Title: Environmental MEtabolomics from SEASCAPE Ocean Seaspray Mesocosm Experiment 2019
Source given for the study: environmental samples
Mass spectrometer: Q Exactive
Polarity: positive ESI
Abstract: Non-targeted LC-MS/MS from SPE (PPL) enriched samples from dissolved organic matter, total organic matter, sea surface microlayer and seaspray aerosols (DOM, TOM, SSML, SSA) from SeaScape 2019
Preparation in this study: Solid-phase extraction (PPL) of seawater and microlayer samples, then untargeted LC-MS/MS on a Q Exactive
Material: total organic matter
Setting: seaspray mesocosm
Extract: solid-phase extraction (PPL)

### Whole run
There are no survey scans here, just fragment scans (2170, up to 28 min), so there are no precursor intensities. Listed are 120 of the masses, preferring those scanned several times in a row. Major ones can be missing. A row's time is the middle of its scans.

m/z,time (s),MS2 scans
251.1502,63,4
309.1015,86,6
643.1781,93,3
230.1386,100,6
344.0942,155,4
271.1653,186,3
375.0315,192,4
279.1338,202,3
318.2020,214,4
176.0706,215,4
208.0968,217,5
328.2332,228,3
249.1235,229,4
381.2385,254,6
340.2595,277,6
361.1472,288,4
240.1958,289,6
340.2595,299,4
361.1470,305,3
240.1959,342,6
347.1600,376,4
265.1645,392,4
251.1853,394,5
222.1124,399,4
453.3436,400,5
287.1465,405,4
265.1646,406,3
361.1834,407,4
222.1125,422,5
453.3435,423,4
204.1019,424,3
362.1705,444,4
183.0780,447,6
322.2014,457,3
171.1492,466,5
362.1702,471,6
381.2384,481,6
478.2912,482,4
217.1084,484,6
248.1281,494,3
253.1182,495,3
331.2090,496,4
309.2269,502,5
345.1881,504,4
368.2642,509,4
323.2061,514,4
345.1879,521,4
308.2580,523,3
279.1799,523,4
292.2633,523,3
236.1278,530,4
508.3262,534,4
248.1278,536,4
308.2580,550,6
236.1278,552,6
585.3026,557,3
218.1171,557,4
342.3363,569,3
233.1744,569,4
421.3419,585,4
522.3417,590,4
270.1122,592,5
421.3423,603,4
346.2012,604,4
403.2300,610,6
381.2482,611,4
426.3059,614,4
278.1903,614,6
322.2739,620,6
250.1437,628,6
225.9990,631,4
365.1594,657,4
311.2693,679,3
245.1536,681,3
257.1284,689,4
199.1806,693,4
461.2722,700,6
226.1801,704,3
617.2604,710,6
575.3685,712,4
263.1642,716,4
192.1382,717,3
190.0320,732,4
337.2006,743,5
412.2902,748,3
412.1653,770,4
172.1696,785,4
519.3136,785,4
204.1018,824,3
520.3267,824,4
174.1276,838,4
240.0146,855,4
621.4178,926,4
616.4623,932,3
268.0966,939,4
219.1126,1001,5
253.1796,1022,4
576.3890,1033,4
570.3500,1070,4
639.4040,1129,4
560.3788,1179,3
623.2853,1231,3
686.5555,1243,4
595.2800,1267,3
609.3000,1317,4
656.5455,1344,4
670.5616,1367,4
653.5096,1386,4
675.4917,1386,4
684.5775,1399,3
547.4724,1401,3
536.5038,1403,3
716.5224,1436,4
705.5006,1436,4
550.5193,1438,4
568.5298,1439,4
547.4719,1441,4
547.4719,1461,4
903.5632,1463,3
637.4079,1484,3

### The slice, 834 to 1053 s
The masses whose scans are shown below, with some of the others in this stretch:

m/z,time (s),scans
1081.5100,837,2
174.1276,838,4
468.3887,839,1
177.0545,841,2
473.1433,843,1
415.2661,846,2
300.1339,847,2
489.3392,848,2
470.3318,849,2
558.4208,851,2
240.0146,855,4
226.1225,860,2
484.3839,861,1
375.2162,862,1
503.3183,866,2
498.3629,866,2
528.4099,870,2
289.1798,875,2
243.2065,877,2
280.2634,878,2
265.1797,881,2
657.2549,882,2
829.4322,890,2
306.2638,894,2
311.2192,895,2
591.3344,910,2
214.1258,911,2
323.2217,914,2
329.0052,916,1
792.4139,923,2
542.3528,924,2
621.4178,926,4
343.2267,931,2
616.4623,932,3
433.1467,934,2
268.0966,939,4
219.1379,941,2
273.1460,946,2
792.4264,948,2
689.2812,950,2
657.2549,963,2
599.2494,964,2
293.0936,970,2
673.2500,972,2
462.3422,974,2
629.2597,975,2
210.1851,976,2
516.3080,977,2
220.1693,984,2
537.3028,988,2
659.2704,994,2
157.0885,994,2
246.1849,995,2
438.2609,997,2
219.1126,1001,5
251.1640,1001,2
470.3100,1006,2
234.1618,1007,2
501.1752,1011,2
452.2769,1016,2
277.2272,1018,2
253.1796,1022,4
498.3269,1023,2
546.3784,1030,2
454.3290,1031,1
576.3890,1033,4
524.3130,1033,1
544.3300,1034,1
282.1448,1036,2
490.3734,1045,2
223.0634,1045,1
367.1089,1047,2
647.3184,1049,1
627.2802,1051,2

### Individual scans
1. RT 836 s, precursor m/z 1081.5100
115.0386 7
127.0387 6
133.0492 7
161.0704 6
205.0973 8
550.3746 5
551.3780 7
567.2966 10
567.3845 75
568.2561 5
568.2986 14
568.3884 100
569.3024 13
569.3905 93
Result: Small ions: 161.0704 C9H9N2O+, 133.0492 C5H9O4+, 127.0387 C6H7O3+, 115.0386 C5H7O3+.

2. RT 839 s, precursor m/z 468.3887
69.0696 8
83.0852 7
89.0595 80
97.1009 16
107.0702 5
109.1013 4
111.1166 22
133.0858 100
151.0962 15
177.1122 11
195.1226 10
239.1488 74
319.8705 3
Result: Peaks explained: 239.1488 C10H23O6+, 151.0962 C6H15O4+, 111.1166 C8H15+, 97.1009 C7H13+. C24H54NO7+; most likely C24H50O7 as [M+NH4]+. No structure assigned. Confidence 0.89.
Ranked candidates for C24H50O7 [M+NH4]+:
- OCCCCCCCCCCCCCCOCCOCCOCCOCCOCCO (in silico) (0.08)
- CCCCCCCCCCCCC(O)COCCOCCOCCOCCOCCO (0.06)
- Hexaethylene glycol monododecyl ether, CCCCCCCCCCCCOCCOCCOCCOCCOCCOCCO (0.04)
- none of these (0.82)

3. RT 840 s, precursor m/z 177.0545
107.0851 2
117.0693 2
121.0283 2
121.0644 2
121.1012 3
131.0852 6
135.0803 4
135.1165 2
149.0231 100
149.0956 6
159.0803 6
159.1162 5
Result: Mass differences fit C2H4 to 149.0231. [M+H-H2O]+ of C10H10O4; best candidate, uncertain: Monoethyl phthalate, CCOC(=O)c1ccccc1C(=O)O. Confidence 0.65.
Ranked candidates for C10H10O4 [M+H-H2O]+:
- Monoethyl phthalate, CCOC(=O)c1ccccc1C(=O)O (0.65)
- none of these (0.35)

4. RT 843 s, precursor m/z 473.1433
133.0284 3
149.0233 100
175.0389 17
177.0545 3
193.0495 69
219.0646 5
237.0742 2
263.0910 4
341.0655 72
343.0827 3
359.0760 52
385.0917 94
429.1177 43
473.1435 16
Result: Peaks explained: 385.0917 C20H17O8+, 149.0233 C8H5O3+. [M+H]+ of C24H24O10; a weak lead is O=C1OCCOCCOC(=O)c2cccc(c2)C(=O)OCCOCCOC(=O)c2cccc1c2 or something close to it. Confidence 0.52.

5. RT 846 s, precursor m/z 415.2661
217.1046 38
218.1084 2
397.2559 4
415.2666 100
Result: Assigned ions: 397.2559 C20H38NaO6+, 217.1046 C8H18NaO5+. C20H40NaO7+; most likely C20H40O7 as [M+Na]+. No structure assigned. Confidence 0.85.

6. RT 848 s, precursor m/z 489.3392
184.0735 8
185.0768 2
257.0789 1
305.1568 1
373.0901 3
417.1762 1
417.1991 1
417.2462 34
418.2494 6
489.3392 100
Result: C24H50NaO8+; most likely C24H50O8 as [M+Na]+. No structure assigned. Confidence 0.76.
Ranked candidates for C24H50O8 [M+Na]+:
- OCCCCCCCCCCCCOCCOCCOCCOCCOCCOCCO (0.22)
- CCCCCCCCCCOCCOCCOCCOCCOCCOCCOCCO (0.18)
- CCCCCCCCCCC(O)COCCOCCOCCOCCOCCOCCO (0.10)
- CC(C)CCCCCCCOCCOCCOCCOCCOCCOCCOCCO (0.07)
- none of these (0.43)

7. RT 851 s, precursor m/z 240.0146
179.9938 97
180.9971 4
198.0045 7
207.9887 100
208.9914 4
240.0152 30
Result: Mass differences fit CH4O to 207.9887, C2H4O2 to 179.9938. Peaks explained: 207.9887 C9H6NOS2+, 198.0045 C8H8NOS2+, 179.9938 C8H6NS2+. [M+H]+ of C10H9NO2S2, probably methyl 2-(1,3-benzothiazol-2-ylsulfanyl)acetate, COC(=O)CSc1nc2ccccc2s1. Confidence 0.80. Likely class: Benzothiazoles.
Ranked candidates for C10H9NO2S2 [M+H]+:
- methyl 2-(1,3-benzothiazol-2-ylsulfanyl)acetate, COC(=O)CSc1nc2ccccc2s1 (0.80)
- none of these (0.20)

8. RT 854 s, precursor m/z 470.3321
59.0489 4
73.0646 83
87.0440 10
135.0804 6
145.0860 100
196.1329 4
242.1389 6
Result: Peaks explained: 242.1389 C12H20NO4+, 196.1329 C11H18NO2+, 145.0860 C7H13O3+, 135.0804 C9H11O+, 87.0440 C4H7O2+, 73.0646 C4H9O+. C22H48NO9+; most likely C22H44O9 as [M+NH4]+. No structure assigned. Confidence 0.89.

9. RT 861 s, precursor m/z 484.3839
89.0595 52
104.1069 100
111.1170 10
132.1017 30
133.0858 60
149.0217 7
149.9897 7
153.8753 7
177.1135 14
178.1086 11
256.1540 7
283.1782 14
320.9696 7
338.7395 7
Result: Composition C24H54NO8+; not identified further. This scan alone may not settle the call. Confidence 0.95.

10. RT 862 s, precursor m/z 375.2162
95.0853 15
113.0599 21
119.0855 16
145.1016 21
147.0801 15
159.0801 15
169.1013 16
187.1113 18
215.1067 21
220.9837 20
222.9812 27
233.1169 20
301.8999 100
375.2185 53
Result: Fragment formulas: 233.1169 C14H17O3+, 215.1067 C14H15O2+, 145.1016 C11H13+, 113.0599 C6H9O2+. Tentative composition C22H31O5+. Confidence 0.83.

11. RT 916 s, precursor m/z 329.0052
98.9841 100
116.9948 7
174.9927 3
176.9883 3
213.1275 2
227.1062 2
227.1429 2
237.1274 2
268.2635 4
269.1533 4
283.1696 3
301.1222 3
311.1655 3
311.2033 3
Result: Ranked ion formulas (unconfirmed): C12H10O9P+, score 0.13.

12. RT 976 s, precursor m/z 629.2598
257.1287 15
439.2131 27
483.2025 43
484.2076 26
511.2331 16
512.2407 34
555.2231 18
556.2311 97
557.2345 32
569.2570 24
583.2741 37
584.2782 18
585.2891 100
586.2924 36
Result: Mass differences fit C6H10O4 to 483.2025. C34H37N4O8+; most likely C34H36N4O8 as [M+H]+. No structure assigned. This scan alone may not settle the call. Confidence 0.91.

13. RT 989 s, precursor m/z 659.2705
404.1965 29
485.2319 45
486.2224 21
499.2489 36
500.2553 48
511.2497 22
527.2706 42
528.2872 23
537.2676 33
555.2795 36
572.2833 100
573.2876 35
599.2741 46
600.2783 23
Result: Tentative composition C35H39N4O9+. This scan alone may not settle the call.

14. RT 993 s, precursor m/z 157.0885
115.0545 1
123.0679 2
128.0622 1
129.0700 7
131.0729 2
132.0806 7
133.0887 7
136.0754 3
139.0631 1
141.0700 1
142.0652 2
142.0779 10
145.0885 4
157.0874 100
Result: Small ions: 142.0652 C10H8N+, 141.0700 C11H9+, 129.0700 C10H9+, 115.0545 C9H7+.

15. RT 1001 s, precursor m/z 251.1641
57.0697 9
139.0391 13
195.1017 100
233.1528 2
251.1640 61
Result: Mass differences fit C4H8 to 195.1017. Assigned ions: 195.1017 C11H15O3+, 139.0391 C7H7O3+, 57.0697 C4H9+. [M+H]+ of C15H22O3; best candidate, uncertain: 3,5-Di-Tert-Butyl-4-Hydroxybenzoic Acid, CC(C)(C)c1cc(C(=O)O)cc(C(C)(C)C)c1O. Confidence 0.57. Likely class: Benzene and substituted derivatives.
Ranked candidates for C15H22O3 [M+H]+:
- 3,5-Di-Tert-Butyl-4-Hydroxybenzoic Acid, CC(C)(C)c1cc(C(=O)O)cc(C(C)(C)C)c1O (0.57)
- none of these (0.43)

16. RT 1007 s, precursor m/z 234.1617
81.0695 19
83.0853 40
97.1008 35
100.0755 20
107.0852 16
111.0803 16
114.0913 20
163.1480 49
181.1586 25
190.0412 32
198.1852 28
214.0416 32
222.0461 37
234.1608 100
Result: Mass differences fit HCl to 198.1852. Fragments: 97.1008 C7H13+, 83.0853 C6H11+. Tentative composition C12H25ClNO+. Confidence 0.79.

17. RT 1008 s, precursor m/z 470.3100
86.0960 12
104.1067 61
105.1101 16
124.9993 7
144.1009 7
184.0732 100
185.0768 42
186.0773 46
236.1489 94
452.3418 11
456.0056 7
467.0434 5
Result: Small ions: 104.1067 C5H14NO+, 86.0960 C5H12N+. Possible markers: 104.1067 (choline).

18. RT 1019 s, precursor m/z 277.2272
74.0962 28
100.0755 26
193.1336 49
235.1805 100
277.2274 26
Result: Mass differences fit C3H6 to 235.1805. Assigned ions: 235.1805 C14H23N2O+, 193.1336 C11H17N2O+. [M+H]+ of C17H28N2O; best candidate, uncertain: 3-[2,6-di(propan-2-yl)phenyl]-1,1-diethylurea, CCN(CC)C(=O)Nc1c(C(C)C)cccc1C(C)C. Confidence 0.66. Likely class: Benzene and substituted derivatives.
Ranked candidates for C17H28N2O [M+H]+:
- 3-[2,6-di(propan-2-yl)phenyl]-1,1-diethylurea, CCN(CC)C(=O)Nc1c(C(C)C)cccc1C(C)C (0.66)
- none of these (0.34)

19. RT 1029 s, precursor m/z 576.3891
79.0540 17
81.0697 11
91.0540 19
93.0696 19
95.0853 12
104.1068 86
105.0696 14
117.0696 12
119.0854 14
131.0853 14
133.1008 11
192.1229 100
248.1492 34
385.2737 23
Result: Tentative composition C33H54NO7+. Confidence 0.82.

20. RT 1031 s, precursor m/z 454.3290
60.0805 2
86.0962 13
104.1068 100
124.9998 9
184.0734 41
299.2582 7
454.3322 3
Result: Fragment formulas: 184.0734 C5H15NO4P+, 124.9998 C2H6O4P+, 104.1068 C5H14NO+, 86.0962 C5H12N+. Likely the lipid LPC O-14:0 (C22H48NO6P, [M+H]+). Confidence 0.80.

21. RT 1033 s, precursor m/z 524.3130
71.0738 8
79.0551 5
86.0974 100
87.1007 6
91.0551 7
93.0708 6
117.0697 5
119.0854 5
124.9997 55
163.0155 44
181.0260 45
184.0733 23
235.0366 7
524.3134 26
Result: Assigned ions: 181.0260 C5H10O5P+, 124.9997 C2H6O4P+. Tentative composition C28H47NO6P+. Confidence 0.61.

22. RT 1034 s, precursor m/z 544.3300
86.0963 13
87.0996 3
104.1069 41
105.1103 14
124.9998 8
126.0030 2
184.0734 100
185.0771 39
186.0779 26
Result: Tentative composition C28H49NO7P+. What was isolated is the M+2 isotope of that ion. Confidence 0.63.

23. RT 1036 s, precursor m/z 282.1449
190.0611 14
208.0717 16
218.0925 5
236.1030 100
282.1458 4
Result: Mass differences fit C2H6O to 236.1030. Peaks explained: 236.1030 C11H14N3O3+, 218.0925 C11H12N3O2+, 208.0717 C9H10N3O3+. [M+H]+ of C13H19N3O4; best candidate, uncertain: CCOC(=O)C(=CNc1cc(C)nn1C)C(=O)OCC. Confidence 0.52.
Ranked candidates for C13H19N3O4 [M+H]+:
- CCOC(=O)C(=CNc1cc(C)nn1C)C(=O)OCC (0.52)
- CCOC(=O)C(=CNc1ccnn1CC)C(=O)OCC (0.06)
- CCOC(=O)Nc1cc(NC(=O)OCC)c(C)nc1C (0.05)
- none of these (0.37)

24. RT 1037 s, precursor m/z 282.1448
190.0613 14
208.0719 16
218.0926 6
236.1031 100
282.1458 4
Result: Mass differences fit C2H6O to 236.1031. Assigned product ions: 236.1031 C11H14N3O3+, 208.0719 C9H10N3O3+. [M+H]+ of C13H19N3O4; best candidate, uncertain: CCOC(=O)C(=CNc1cc(C)nn1C)C(=O)OCC. Confidence 0.52.
Ranked candidates for C13H19N3O4 [M+H]+:
- CCOC(=O)C(=CNc1cc(C)nn1C)C(=O)OCC (0.52)
- CCOC(=O)C(=CNc1ccnn1CC)C(=O)OCC (0.06)
- CCOC(=O)Nc1cc(NC(=O)OCC)c(C)nc1C (0.05)
- none of these (0.37)

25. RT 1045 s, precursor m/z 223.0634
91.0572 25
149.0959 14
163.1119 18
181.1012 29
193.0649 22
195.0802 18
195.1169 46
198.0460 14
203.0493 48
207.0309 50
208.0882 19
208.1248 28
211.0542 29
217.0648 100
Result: Not annotated.

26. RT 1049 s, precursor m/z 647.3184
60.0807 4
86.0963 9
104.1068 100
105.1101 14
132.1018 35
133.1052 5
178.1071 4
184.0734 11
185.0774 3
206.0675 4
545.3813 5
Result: Small ions: 132.1018 C6H14NO2+, 104.1068 C5H14NO+, 86.0963 C5H12N+. Possible markers: 104.1068 (choline).

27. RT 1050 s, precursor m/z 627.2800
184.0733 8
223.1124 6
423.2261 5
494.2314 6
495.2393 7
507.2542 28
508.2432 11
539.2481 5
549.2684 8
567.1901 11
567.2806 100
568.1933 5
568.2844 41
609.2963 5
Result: Tentative composition C35H39N4O7+. This scan alone may not settle the call.

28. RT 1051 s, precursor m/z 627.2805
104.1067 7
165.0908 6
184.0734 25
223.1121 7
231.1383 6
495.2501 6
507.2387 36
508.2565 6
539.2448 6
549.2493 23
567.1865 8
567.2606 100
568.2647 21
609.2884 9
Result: Mass differences fit C2H4O2 to 567.2606. Fragments: 567.2606 C33H35N4O5+, 549.2493 C33H33N4O4+, 495.2501 C28H35N2O6+, 223.1121 C16H15O+, 165.0908 C10H13O2+, 104.1067 C5H14NO+. Tentative composition C35H39N4O7+. Confidence 0.51.

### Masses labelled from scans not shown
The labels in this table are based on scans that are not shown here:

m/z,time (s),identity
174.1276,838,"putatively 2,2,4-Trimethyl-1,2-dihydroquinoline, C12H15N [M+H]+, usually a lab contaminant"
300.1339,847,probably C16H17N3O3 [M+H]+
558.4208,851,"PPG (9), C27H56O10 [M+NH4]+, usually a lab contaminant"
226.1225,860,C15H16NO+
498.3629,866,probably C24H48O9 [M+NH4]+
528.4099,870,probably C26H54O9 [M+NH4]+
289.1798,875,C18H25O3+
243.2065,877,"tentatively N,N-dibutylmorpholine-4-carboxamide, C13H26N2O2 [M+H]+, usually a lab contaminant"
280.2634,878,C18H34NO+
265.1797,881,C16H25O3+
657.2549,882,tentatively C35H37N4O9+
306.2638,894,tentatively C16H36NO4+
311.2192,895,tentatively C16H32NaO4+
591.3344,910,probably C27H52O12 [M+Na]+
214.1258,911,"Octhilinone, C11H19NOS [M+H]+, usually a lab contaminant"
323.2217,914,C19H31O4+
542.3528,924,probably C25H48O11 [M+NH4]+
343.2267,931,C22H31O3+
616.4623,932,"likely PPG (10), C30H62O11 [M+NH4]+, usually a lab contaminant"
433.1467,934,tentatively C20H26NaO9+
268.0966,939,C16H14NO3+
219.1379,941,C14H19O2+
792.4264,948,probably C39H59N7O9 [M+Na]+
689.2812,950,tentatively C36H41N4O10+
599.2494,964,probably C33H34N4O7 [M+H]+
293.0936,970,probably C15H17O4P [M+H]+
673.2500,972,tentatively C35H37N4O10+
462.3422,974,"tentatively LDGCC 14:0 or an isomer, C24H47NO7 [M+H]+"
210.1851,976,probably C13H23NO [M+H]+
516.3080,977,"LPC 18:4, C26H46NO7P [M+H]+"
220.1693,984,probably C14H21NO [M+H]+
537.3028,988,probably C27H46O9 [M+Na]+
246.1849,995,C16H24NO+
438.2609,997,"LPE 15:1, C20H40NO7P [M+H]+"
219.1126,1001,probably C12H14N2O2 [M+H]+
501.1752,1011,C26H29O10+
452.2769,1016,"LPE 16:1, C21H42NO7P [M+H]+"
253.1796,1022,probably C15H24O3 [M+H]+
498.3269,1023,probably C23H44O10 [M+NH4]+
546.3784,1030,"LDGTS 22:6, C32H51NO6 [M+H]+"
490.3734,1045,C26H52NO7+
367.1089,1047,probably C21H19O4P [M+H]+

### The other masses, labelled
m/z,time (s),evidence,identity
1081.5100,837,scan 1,unknown
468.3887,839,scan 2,probably C24H50O7 [M+NH4]+
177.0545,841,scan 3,"tentatively Monoethyl phthalate, C10H10O4 [M+H-H2O]+, usually a lab contaminant"
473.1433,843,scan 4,"tentatively O=C1OCCOCCOC(=O)c2cccc(c2)C(=O)OCCOCCOC(=O)c2cccc1c2 or an isomer, C24H24O10 [M+H]+, usually a lab contaminant"
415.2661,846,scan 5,probably C20H40O7 [M+Na]+
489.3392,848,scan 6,probably C24H50O8 [M+Na]+
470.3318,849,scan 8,probably C22H44O9 [M+NH4]+
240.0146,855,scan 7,"likely methyl 2-(1,3-benzothiazol-2-ylsulfanyl)acetate, C10H9NO2S2 [M+H]+, usually a lab contaminant"
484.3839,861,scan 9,probably C24H54NO8+
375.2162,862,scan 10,tentatively C22H31O5+
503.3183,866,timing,probably [M+Na]+ of the molecule that gives 498.3629 (C24H48O9)
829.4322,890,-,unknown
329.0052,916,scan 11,unknown
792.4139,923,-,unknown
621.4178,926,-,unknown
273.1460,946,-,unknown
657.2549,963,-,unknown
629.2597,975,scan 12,probably C34H36N4O8 [M+H]+
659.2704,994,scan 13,tentatively C35H39N4O9+
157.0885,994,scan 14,unknown
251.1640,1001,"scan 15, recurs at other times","tentatively 3,5-Di-Tert-Butyl-4-Hydroxybenzoic Acid, C15H22O3 [M+H]+, usually a lab contaminant (perhaps background, or a peak's tail)"
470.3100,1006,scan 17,unknown
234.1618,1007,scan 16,tentatively C12H25ClNO+
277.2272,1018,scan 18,"tentatively 3-[2,6-di(propan-2-yl)phenyl]-1,1-diethylurea, C17H28N2O [M+H]+"
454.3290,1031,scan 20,"likely LPC O-14:0, C22H48NO6P [M+H]+"
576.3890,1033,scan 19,tentatively C33H54NO7+
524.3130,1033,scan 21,tentatively C28H47NO6P+
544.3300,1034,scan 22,perhaps an isotope peak of C28H49NO7P+
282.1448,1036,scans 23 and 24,"tentatively CCOC(=O)C(=CNc1cc(C)nn1C)C(=O)OCC, C13H19N3O4 [M+H]+"
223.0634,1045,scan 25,unknown
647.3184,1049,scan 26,unknown
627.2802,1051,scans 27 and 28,tentatively C35H39N4O7+

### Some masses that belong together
- At 866 s, 2 masses probably come from one molecule, C24H48O9: 498.3629 [M+NH4]+ and 503.3183 [M+Na]+.